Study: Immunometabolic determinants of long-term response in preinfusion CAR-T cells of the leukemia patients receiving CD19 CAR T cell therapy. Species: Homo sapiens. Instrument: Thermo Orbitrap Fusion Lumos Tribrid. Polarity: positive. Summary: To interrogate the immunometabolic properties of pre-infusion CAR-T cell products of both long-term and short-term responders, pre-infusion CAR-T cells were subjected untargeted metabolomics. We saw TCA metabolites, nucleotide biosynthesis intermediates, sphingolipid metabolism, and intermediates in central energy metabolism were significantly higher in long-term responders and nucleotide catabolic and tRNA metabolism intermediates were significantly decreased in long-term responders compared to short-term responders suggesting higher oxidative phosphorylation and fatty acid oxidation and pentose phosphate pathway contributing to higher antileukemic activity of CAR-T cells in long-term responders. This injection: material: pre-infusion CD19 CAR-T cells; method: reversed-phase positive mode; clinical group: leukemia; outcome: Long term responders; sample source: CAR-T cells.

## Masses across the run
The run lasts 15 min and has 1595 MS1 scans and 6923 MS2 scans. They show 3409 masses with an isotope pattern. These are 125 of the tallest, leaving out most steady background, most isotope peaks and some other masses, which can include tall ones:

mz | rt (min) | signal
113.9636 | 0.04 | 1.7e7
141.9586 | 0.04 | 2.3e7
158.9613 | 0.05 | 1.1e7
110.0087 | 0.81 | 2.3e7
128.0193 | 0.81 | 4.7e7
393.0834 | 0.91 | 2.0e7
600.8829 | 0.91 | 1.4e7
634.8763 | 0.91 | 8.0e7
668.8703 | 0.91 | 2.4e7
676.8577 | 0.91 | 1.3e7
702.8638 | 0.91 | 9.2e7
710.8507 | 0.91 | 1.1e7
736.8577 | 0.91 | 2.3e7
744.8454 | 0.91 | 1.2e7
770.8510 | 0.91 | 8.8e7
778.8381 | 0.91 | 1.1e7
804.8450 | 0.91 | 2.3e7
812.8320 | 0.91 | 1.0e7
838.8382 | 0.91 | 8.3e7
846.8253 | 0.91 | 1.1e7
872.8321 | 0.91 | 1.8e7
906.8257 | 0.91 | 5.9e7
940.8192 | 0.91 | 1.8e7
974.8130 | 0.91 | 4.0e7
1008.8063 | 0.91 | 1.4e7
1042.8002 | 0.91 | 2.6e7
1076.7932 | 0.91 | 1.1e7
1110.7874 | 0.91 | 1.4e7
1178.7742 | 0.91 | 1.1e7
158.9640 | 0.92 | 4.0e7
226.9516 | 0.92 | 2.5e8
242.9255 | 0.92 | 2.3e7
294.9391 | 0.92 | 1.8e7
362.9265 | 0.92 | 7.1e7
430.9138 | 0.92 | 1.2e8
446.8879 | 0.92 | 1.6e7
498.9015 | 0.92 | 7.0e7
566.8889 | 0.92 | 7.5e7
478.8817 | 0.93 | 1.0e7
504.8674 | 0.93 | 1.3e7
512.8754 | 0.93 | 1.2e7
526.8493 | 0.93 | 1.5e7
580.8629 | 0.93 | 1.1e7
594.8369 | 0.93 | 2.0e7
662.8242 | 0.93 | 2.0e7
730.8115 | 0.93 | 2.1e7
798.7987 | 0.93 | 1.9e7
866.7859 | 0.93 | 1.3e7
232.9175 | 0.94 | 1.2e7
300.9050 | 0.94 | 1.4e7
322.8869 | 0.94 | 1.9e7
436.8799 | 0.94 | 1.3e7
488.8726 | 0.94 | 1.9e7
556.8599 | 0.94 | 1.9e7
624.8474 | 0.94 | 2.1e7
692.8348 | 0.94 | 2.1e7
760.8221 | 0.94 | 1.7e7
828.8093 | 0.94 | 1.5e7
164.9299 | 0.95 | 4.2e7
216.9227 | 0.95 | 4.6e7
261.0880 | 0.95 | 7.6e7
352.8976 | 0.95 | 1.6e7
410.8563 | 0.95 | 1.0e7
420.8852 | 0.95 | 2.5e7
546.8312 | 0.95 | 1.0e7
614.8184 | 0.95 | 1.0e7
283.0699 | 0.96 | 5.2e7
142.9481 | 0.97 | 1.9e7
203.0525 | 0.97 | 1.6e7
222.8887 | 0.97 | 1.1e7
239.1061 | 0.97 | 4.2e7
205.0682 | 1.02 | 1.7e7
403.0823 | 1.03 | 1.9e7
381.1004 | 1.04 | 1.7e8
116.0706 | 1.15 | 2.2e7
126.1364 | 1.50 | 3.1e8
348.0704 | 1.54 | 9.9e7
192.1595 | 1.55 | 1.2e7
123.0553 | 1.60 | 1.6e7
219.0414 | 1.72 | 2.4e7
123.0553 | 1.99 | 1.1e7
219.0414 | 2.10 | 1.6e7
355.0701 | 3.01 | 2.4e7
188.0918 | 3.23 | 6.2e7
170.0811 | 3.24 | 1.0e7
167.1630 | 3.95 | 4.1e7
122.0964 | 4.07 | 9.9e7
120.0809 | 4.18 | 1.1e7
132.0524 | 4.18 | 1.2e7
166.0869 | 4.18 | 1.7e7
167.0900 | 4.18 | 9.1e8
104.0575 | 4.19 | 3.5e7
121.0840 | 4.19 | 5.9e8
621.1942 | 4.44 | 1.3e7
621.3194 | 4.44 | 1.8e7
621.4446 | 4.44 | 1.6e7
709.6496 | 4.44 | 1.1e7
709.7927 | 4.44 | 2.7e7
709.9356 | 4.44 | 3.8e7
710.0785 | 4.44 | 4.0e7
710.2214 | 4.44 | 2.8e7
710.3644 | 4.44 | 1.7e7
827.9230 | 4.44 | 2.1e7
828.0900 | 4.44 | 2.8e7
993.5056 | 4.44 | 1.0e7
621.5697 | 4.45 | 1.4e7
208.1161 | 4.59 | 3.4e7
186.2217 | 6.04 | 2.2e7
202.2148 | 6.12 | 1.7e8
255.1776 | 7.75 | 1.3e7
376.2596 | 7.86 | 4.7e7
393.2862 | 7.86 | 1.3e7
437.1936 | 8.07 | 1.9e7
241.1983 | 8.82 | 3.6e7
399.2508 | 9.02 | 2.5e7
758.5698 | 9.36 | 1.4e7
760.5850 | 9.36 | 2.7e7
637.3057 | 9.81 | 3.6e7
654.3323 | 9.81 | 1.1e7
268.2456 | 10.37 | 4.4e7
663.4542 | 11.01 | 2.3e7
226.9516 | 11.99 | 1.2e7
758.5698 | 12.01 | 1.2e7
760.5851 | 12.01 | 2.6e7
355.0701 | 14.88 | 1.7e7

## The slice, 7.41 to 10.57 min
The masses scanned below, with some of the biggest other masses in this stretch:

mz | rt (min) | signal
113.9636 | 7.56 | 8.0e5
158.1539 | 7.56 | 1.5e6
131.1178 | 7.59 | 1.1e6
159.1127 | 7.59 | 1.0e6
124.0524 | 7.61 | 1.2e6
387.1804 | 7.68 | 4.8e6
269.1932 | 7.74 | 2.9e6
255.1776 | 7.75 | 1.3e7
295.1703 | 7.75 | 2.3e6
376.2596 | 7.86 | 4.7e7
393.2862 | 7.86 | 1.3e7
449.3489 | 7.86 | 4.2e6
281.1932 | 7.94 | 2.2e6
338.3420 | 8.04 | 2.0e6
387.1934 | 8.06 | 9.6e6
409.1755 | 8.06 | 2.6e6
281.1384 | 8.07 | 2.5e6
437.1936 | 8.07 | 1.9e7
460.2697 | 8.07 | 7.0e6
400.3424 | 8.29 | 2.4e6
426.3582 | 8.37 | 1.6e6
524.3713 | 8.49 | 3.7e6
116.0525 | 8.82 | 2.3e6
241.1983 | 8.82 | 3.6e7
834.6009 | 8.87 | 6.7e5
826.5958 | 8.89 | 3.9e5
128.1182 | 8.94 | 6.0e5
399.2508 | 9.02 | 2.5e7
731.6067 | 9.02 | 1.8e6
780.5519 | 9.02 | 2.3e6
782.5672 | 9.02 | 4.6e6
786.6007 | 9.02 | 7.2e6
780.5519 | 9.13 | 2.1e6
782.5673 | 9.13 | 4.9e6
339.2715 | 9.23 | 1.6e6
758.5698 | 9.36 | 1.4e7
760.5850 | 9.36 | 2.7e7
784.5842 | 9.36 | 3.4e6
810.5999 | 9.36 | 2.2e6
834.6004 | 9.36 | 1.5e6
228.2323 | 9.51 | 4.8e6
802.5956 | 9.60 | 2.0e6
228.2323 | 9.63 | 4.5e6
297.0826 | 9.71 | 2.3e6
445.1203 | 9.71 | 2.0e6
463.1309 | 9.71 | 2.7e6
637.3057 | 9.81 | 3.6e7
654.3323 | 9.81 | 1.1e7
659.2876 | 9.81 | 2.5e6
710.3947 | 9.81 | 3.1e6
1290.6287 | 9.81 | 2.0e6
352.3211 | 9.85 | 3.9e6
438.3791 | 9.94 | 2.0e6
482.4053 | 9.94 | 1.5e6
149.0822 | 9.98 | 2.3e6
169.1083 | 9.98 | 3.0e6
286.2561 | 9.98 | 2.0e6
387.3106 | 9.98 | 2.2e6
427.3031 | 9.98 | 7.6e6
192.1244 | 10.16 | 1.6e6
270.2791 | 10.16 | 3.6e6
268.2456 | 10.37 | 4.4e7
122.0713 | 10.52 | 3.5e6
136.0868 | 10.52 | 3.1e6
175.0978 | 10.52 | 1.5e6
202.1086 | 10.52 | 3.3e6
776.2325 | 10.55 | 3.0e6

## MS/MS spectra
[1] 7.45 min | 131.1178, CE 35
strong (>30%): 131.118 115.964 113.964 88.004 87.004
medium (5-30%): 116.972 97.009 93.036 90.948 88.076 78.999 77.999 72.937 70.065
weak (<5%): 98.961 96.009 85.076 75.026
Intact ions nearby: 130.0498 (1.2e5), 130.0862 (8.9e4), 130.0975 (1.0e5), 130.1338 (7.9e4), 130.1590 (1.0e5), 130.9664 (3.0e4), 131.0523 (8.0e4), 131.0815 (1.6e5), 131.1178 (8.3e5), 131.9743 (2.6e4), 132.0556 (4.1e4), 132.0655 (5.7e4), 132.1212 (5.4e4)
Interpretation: Composition C6H15N2O+; not identified further. Possibly formed in the source. Some main peaks are unassigned, so the spectrum may be mixed.

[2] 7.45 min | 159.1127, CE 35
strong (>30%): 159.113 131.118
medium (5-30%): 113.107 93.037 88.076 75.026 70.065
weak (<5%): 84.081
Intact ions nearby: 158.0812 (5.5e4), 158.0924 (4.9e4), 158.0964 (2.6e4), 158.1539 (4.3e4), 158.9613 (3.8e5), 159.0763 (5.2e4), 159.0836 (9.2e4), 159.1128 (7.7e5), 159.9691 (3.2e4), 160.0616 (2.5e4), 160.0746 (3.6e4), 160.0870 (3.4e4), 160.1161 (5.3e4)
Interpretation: [M+H]+ of C7H14N2O2, probably 4-(2-hydroxyethyl)piperazine-1-carbaldehyde, O=CN1CCN(CCO)CC1. Estimated probability 0.73.
Possible structures for C7H14N2O2 [M+H]+ (probability):
- 4-(2-hydroxyethyl)piperazine-1-carbaldehyde, O=CN1CCN(CCO)CC1, p=0.73
- 1-(2-hydroxyethyl)-3-methylpiperazin-2-one, CC1NCCN(CCO)C1=O, p=0.03
- other, p=0.24
Assigned peaks:
- 70.065: C4H8N+
- 84.081: C5H10N+
- 88.076: C4H10NO+
- 113.107: C6H13N2+
- 131.118: C6H15N2O+
- 159.113: precursor

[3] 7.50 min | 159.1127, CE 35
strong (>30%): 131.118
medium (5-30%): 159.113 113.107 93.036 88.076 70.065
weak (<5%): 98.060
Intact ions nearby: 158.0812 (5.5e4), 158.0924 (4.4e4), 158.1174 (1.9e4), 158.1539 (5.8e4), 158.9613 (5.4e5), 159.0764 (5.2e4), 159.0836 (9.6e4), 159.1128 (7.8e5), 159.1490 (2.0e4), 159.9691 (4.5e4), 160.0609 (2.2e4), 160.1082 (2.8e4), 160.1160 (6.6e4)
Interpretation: [M+H]+ of C7H14N2O2, probably 4-(2-hydroxyethyl)piperazine-1-carbaldehyde, O=CN1CCN(CCO)CC1. Estimated probability 0.73. Likely class: Diazinanes.
Possible structures for C7H14N2O2 [M+H]+ (probability):
- 4-(2-hydroxyethyl)piperazine-1-carbaldehyde, O=CN1CCN(CCO)CC1, p=0.73
- 1-(2-hydroxyethyl)-3-methylpiperazin-2-one, CC1NCCN(CCO)C1=O, p=0.03
- other, p=0.24
Assigned peaks:
- 70.065: C4H8N+
- 88.076: C4H10NO+
- 98.060: C5H8NO+
- 113.107: C6H13N2+
- 131.118: C6H15N2O+
- 159.113: precursor

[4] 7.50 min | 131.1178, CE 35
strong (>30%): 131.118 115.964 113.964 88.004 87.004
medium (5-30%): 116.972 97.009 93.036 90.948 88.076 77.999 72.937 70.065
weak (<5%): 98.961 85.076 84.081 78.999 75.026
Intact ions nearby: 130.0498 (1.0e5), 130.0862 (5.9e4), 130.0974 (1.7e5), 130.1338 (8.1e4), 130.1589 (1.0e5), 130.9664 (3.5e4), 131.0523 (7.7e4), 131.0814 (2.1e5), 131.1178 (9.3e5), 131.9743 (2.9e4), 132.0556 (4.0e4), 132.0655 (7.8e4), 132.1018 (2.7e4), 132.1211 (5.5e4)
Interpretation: Composition C6H15N2O+; not identified further. Possibly formed in the source. Some main peaks are unassigned, so the spectrum may be mixed.

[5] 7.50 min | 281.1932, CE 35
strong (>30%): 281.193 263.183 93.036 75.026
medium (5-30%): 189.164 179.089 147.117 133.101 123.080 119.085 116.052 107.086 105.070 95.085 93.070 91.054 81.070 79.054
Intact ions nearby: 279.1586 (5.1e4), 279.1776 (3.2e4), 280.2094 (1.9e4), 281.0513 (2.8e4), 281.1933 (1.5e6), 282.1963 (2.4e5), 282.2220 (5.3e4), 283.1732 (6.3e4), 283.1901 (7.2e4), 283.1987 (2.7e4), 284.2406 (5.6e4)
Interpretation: Precursor loses H2O to 263.183. Ranked ion formulas (unconfirmed): C17H29OS+, score 0.57. Assuming C17H29OS+: peaks explained: 263.183 C17H27S+, 189.164 C14H21+, 179.089 C11H15S+, 147.117 C11H15+, 133.101 C10H13+, 123.080 C8H11O+, 119.085 C9H11+, 107.086 C8H11+, 105.070 C8H9+, 95.085 C7H11+, 93.070 C7H9+, 93.036 C3H9OS+, 91.054 C7H7+, 81.070 C6H9+, 79.054 C6H7+, 75.026 C3H7S+. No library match.

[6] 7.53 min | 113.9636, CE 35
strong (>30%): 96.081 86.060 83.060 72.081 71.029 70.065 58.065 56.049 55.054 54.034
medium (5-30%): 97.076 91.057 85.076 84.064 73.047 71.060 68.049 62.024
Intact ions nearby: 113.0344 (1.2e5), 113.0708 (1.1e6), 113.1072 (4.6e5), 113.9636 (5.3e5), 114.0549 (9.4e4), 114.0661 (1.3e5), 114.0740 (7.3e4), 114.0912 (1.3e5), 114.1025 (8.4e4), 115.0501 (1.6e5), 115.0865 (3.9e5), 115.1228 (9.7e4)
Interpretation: No formula scored well. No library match. The spectrum may be mixed.

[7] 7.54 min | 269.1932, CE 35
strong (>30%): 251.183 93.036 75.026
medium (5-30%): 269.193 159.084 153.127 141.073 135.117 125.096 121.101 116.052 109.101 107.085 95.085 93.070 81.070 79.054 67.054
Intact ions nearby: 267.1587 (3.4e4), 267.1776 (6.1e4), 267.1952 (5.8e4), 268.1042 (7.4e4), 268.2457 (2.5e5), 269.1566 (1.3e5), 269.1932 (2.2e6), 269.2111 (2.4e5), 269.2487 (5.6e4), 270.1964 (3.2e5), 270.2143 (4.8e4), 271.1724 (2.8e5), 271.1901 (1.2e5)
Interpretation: Precursor loses H2O to 251.183. Ranked ion formulas (unconfirmed): C16H29OS+, score 0.88. Assuming C16H29OS+: assigned ions: 251.183 C16H27S+, 159.084 C8H15OS+, 153.127 C10H17O+, 141.073 C8H13S+, 135.117 C10H15+, 125.096 C8H13O+, 121.101 C9H13+, 109.101 C8H13+, 107.085 C8H11+, 95.085 C7H11+, 93.070 C7H9+, 93.036 C3H9OS+, 81.070 C6H9+, 79.054 C6H7+, 75.026 C3H7S+, 67.054 C5H7+. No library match.

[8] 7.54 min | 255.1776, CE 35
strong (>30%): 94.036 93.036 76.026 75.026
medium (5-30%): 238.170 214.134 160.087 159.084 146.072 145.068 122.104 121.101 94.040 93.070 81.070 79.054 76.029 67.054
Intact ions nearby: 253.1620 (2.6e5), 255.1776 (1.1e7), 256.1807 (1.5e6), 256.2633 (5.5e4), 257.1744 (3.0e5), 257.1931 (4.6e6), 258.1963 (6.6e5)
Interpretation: Low-mass fragments fit 121.101 C9H13+, 93.070 C7H9+, 81.070 C6H9+, 79.054 C6H7+, 67.054 C5H7+. No formula scored well. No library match.

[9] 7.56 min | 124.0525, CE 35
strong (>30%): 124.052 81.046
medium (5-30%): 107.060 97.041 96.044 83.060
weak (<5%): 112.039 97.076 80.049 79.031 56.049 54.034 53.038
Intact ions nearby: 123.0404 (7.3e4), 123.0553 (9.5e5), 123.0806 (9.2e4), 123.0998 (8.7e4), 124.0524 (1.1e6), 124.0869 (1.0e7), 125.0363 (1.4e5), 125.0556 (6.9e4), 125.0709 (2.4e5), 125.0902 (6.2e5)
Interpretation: Precursor loses HNCO to 81.046. Low-mass fragments fit 53.038 C4H5+. No formula scored well. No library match. The spectrum may be mixed.

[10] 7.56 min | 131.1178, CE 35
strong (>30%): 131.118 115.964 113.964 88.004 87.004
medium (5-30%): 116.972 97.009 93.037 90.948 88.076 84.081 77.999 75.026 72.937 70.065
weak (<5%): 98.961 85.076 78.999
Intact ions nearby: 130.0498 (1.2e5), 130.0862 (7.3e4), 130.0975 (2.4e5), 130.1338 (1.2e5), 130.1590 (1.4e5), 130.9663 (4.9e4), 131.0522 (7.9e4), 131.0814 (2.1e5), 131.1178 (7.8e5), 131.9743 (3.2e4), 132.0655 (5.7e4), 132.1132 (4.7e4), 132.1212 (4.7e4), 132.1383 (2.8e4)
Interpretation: Composition C6H15N2O+; not identified further. Possibly formed in the source. Some main peaks are unassigned, so the spectrum may be mixed.

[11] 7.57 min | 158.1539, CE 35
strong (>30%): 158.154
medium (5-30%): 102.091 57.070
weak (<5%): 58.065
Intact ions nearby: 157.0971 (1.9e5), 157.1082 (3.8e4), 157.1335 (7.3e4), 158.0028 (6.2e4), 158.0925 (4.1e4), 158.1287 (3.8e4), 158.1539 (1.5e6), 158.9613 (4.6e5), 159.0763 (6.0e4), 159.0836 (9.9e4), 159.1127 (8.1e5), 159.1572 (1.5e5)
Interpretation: Ion C9H20NO+, likely [M+H]+ of C9H19NO; structure open. Estimated probability 0.94.
Assigned peaks:
- 57.070: C4H9+
- 58.065: C3H8N+
- 102.091: C5H12NO+
- 158.154: precursor

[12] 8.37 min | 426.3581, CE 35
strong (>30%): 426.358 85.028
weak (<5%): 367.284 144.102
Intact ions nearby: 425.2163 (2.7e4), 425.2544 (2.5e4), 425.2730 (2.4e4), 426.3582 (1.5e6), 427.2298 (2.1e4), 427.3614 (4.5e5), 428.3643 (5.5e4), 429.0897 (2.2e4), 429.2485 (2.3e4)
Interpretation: Composition C25H48NO4+; not identified further. Estimated probability 1.00. Likely class: Fatty Acyls.
Assigned peaks:
- 85.028: C4H5O2+
- 144.102: C7H14NO2+
- 367.284: C22H39O4+
- 426.358: precursor

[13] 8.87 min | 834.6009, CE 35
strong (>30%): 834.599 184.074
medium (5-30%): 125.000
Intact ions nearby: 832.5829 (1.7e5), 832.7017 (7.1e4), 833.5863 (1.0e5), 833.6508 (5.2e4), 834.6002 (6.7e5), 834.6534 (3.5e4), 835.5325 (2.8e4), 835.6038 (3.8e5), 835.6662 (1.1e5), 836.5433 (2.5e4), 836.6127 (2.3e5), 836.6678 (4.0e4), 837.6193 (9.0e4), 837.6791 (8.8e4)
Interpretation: PC 40:6, C48H84NO8P, [M+H]+; phosphatidylcholine by its class-specific fragments.
Assigned peaks:
- 125.000: C2H6O4P+
- 184.074: C5H15NO4P+
- 834.599: precursor

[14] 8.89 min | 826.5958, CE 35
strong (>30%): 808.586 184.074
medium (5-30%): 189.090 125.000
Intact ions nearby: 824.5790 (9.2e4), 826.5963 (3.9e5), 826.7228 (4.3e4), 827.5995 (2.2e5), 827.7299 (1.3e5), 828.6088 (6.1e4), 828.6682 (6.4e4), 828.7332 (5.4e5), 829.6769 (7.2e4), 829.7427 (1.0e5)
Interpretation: Lipid PC 38:4;O (C46H84NO9P, [M+H]+); chains and positions are not fixed. Estimated probability 0.92.
Assigned peaks:
- 125.000: C2H6O4P+
- 184.074: C5H15NO4P+
- 189.090: C12H13O2+
- 808.586: C46H83NO8P+

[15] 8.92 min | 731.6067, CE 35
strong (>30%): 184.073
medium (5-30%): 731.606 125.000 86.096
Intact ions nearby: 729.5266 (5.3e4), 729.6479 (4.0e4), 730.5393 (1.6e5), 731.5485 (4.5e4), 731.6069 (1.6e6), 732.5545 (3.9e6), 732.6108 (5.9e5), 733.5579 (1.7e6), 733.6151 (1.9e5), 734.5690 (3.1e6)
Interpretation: Composition C41H84N2O6P+; not identified further. Estimated probability 1.00.
Assigned peaks:
- 86.096: C5H12N+
- 125.000: C2H6O4P+
- 184.073: C5H15NO4P+
- 731.606: precursor

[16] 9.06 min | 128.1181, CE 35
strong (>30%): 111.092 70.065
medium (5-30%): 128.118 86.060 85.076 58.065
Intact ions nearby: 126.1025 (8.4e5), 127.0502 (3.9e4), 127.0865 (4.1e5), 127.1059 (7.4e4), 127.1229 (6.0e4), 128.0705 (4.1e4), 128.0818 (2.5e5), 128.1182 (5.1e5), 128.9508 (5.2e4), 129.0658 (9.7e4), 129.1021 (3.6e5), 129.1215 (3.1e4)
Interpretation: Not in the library, but it fragments like 1-Methylhistamine (Cn1cnc(CCN)c1) offset by +2.0157 = +H2. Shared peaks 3, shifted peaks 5. Formula C6H13N3, [M+H]+. The formula is firmer than the structure.
Assigned peaks:
- 58.065: C3H8N+
- 70.065: C4H8N+
- 111.092: C6H11N2+
- 128.118: precursor

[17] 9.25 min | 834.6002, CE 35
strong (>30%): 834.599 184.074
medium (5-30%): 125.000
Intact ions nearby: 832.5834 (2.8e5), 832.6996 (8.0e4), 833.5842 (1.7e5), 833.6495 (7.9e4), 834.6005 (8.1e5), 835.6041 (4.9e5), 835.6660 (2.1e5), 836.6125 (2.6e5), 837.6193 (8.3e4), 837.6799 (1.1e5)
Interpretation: Likely the lipid PC 40:6 (C48H84NO8P, [M+H]+). Estimated probability 0.85.
Assigned peaks:
- 125.000: C2H6O4P+
- 184.074: C5H15NO4P+
- 834.599: precursor

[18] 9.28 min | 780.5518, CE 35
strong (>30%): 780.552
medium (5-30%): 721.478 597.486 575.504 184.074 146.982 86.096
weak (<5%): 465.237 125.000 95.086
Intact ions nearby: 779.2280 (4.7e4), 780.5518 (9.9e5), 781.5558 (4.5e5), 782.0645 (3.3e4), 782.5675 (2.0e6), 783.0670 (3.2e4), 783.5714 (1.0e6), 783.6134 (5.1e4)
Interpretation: Composition C42H80NNaO8P+; not identified further. Estimated probability 0.99. Likely class: Glycerophospholipids.
Assigned peaks:
- 86.096: C5H12N+
- 95.086: C7H11+
- 146.982: C2H5NaO4P+
- 465.237: C23H39NaO6P+
- 575.504: C37H67O4+
- 721.478: C39H71NaO8P+
- 780.552: precursor

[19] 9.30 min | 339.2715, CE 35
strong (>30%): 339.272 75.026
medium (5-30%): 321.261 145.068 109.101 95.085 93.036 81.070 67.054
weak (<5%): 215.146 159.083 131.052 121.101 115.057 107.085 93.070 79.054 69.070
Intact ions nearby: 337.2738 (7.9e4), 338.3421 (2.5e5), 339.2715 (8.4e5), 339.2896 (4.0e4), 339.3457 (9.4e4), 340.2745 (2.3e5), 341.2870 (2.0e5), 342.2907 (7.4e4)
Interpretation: The ion is best explained as C21H39OS+.
Assigned peaks:
- 67.054: C5H7+
- 69.070: C5H9+
- 75.026: C3H7S+
- 79.054: C6H7+
- 81.070: C6H9+
- 93.036: C3H9OS+
- 93.070: C7H9+
- 95.085: C7H11+
- 107.085: C8H11+
- 109.101: C8H13+
- 115.057: C6H11S+
- 121.101: C9H13+
- 131.052: C6H11OS+
- 145.068: C7H13OS+
- 159.083: C8H15OS+
- 215.146: C12H23OS+
- 321.261: C21H37S+
- 339.272: precursor

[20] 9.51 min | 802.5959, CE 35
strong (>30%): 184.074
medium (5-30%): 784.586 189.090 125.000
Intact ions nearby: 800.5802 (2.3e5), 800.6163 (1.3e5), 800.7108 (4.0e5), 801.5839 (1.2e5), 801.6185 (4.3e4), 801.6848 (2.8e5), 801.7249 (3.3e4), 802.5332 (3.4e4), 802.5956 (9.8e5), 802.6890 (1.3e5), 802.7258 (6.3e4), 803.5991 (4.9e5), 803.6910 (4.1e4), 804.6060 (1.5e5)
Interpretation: Lipid PC 36:2;O (C44H84NO9P, [M+H]+); chains and positions are not fixed. Estimated probability 0.91.
Assigned peaks:
- 125.000: C2H6O4P+
- 184.074: C5H15NO4P+
- 189.090: C12H13O2+
- 784.586: C44H83NO8P+

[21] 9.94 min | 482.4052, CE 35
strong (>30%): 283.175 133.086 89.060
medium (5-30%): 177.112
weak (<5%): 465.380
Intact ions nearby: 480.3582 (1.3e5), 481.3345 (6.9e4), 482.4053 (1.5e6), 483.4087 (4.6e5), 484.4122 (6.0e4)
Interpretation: Ion C25H56NO7+, likely [M+NH4]+ of C25H52O7; structure open. Estimated probability 0.92. Likely class: Organooxygen compounds.
Possible structures for C25H52O7 [M+NH4]+ (probability):
- CCCCCCCCCCCCCOCCOCCOCCOCCOCCOCCO, p=0.28
- CCCCCCCCCCCC(C)OCCOCCOCCOCCOCCOCCO (in silico), p=0.06
- other, p=0.66
Assigned peaks:
- 283.175: C12H27O7+

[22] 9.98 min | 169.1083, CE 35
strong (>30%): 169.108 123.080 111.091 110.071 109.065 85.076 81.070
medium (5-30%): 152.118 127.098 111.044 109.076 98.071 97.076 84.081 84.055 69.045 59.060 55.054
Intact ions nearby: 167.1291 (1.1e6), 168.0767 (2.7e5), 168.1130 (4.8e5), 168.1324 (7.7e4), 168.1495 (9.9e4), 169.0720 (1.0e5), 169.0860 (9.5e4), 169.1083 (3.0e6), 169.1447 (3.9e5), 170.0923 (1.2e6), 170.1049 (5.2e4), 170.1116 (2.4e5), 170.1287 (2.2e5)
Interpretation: Composition C7H13N4O+; not identified further. Another ion of the same compound would help confirm this. Estimated probability 0.97.
Assigned peaks:
- 55.054: C4H7+
- 59.060: C2H7N2+
- 69.045: C3H5N2+
- 84.055: C3H6N3+
- 84.081: C5H10N+
- 85.076: C4H9N2+
- 97.076: C5H9N2+
- 98.071: C4H8N3+
- 109.076: C6H9N2+
- 110.071: C5H8N3+
- 111.091: C6H11N2+
- 127.098: C5H11N4+
- 169.108: precursor

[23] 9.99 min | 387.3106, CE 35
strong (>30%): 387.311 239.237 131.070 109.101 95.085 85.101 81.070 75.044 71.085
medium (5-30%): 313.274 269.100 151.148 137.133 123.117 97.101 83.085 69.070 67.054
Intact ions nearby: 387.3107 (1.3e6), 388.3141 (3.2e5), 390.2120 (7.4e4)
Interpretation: Ion C22H43O5+, likely [M+H]+ of C22H42O5; structure open. Estimated probability 0.72.
Possible structures for C22H44O6 [M+H-H2O]+ (probability):
- [3-(2,3-dihydroxypropoxy)-2-hydroxypropyl] hexadecanoate, CCCCCCCCCCCCCCCC(=O)OCC(O)COCC(O)CO, p=0.05
- other, p=0.95
Assigned peaks:
- 67.054: C5H7+
- 69.070: C5H9+
- 71.085: C5H11+
- 75.044: C3H7O2+
- 81.070: C6H9+
- 83.085: C6H11+
- 85.101: C6H13+
- 95.085: C7H11+
- 97.101: C7H13+
- 109.101: C8H13+
- 123.117: C9H15+
- 131.070: C6H11O3+
- 137.133: C10H17+
- 151.148: C11H19+
- 239.237: C16H31O+
- 313.274: C19H37O3+
- 387.311: precursor

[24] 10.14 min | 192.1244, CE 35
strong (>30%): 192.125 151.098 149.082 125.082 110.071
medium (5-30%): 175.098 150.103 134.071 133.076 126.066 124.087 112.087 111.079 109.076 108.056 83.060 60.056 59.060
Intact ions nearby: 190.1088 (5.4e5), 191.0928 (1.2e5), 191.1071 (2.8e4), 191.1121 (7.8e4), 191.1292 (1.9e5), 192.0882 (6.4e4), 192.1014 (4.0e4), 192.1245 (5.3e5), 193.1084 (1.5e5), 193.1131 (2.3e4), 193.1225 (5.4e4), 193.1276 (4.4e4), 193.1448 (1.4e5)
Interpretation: Composition C9H14N5+; not identified further. Estimated probability 0.98.
Assigned peaks:
- 59.060: C2H7N2+
- 83.060: C4H7N2+
- 108.056: C5H6N3+
- 109.076: C6H9N2+
- 110.071: C5H8N3+
- 112.087: C5H10N3+
- 124.087: C6H10N3+
- 125.082: C5H9N4+
- 133.076: C8H9N2+
- 134.071: C7H8N3+
- 149.082: C7H9N4+
- 150.103: C8H12N3+
- 151.098: C7H11N4+
- 175.098: C9H11N4+
- 192.125: precursor

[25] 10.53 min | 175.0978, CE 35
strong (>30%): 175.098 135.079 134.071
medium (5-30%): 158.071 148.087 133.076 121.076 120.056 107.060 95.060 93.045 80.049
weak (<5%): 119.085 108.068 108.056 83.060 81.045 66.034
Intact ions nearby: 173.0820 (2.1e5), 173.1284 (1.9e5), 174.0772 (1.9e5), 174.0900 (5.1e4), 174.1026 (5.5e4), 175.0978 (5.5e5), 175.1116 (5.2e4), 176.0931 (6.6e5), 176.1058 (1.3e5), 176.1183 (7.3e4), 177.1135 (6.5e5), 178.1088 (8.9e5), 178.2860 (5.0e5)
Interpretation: Composition C9H11N4+; not identified further. Estimated probability 0.97.
Assigned peaks:
- 66.034: C4H4N+
- 80.049: C5H6N+
- 81.045: C4H5N2+
- 83.060: C4H7N2+
- 93.045: C5H5N2+
- 95.060: C5H7N2+
- 107.060: C6H7N2+
- 108.056: C5H6N3+
- 120.056: C6H6N3+
- 121.076: C7H9N2+
- 133.076: C8H9N2+
- 134.071: C7H8N3+
- 135.079: C7H9N3+•
- 148.087: C8H10N3+
- 158.071: C9H8N3+
- 175.098: precursor

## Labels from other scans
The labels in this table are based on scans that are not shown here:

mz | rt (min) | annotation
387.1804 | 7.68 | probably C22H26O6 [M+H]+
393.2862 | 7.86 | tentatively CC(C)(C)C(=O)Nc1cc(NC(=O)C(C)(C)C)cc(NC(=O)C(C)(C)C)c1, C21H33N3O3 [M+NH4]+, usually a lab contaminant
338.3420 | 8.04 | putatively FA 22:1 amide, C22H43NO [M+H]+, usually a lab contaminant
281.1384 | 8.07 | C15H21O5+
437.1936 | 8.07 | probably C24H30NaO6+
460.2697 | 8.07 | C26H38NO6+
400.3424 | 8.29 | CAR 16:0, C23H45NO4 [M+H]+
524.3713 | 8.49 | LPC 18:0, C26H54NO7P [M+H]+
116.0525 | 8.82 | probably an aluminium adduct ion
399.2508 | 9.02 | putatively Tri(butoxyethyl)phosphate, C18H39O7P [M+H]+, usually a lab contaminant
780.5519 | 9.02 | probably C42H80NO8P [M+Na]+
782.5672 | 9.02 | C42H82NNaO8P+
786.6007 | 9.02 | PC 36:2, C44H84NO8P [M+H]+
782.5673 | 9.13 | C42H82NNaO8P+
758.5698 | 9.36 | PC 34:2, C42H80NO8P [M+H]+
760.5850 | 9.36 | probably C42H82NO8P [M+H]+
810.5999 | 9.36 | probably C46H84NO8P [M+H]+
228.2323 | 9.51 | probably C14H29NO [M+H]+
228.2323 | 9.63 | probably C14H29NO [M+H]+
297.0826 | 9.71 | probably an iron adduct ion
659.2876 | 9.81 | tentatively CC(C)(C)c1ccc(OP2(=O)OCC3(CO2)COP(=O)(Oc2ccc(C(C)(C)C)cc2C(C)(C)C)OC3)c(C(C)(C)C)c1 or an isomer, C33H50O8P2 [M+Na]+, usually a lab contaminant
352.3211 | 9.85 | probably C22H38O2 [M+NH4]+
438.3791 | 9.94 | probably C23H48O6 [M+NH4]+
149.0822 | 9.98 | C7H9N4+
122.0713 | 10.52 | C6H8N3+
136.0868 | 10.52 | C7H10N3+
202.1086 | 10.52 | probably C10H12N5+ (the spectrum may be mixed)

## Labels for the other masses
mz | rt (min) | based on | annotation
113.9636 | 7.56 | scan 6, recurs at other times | unassigned (perhaps background, or a peak's tail)
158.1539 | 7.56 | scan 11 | probably C9H19NO [M+H]+
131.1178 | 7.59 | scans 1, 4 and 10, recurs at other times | probably C6H15N2O+ (the spectrum may be mixed) (perhaps background, or a peak's tail)
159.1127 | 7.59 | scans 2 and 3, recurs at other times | likely 4-(2-hydroxyethyl)piperazine-1-carbaldehyde, C7H14N2O2 [M+H]+, usually a lab contaminant (perhaps background, or a peak's tail)
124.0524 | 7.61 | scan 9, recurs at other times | unassigned (perhaps background, or a peak's tail)
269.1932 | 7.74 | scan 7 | unassigned
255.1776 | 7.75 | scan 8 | unassigned
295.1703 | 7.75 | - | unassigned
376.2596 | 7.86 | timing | probably [M+H]+ of the molecule that gives 393.2862 (C21H33N3O3), usually a lab contaminant
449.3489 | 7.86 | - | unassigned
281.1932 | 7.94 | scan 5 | unassigned
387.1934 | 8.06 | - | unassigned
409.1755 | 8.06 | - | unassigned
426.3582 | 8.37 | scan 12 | C25H48NO4+
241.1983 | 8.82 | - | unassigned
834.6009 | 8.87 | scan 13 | PC 40:6, C48H84NO8P [M+H]+
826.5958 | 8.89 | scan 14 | PC 38:4;O, C46H84NO9P [M+H]+
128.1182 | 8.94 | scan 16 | probably C6H13N3 [M+H]+
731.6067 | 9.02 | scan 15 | C41H84N2O6P+
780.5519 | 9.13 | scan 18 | C42H80NNaO8P+
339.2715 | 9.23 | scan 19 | C21H39OS+
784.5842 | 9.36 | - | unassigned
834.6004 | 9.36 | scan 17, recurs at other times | likely PC 40:6, C48H84NO8P [M+H]+ (perhaps background, or a peak's tail)
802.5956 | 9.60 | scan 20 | PC 36:2;O, C44H84NO9P [M+H]+
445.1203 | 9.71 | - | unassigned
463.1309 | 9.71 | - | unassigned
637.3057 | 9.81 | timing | probably [M+H]+ of the molecule that gives 659.2876 (C33H50O8P2), usually a lab contaminant
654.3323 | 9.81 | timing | probably [M+NH4]+ of the molecule that gives 659.2876 (C33H50O8P2), usually a lab contaminant
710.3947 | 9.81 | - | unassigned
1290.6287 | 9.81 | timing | probably [2M+NH4]+ of the molecule that gives 659.2876 (C33H50O8P2), usually a lab contaminant
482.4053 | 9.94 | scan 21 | probably C25H52O7 [M+NH4]+
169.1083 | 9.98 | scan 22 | probably C7H13N4O+
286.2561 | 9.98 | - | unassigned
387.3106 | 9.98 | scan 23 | probably C22H42O5 [M+H]+
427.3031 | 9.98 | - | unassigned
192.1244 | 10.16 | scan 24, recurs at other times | C9H14N5+ (perhaps background, or a peak's tail)
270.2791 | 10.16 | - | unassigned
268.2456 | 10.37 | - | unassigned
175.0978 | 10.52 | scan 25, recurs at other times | C9H11N4+ (perhaps background, or a peak's tail)
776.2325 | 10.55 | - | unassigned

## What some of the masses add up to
- At 7.86 min, 2 masses probably come from one molecule, tentatively CC(C)(C)C(=O)Nc1cc(NC(=O)C(C)(C)C)cc(NC(=O)C(C)(C)C)c1 (C21H33N3O3), usually a lab contaminant: 393.2862 [M+NH4]+ and 376.2596 [M+H]+.
- At 9.81 min, 4 masses probably come from one molecule, tentatively CC(C)(C)c1ccc(OP2(=O)OCC3(CO2)COP(=O)(Oc2ccc(C(C)(C)C)cc2C(C)(C)C)OC3)c(C(C)(C)C)c1 or an isomer (C33H50O8P2), usually a lab contaminant: 659.2876 [M+Na]+, 637.3057 [M+H]+, 654.3323 [M+NH4]+ and 1290.6287 [2M+NH4]+.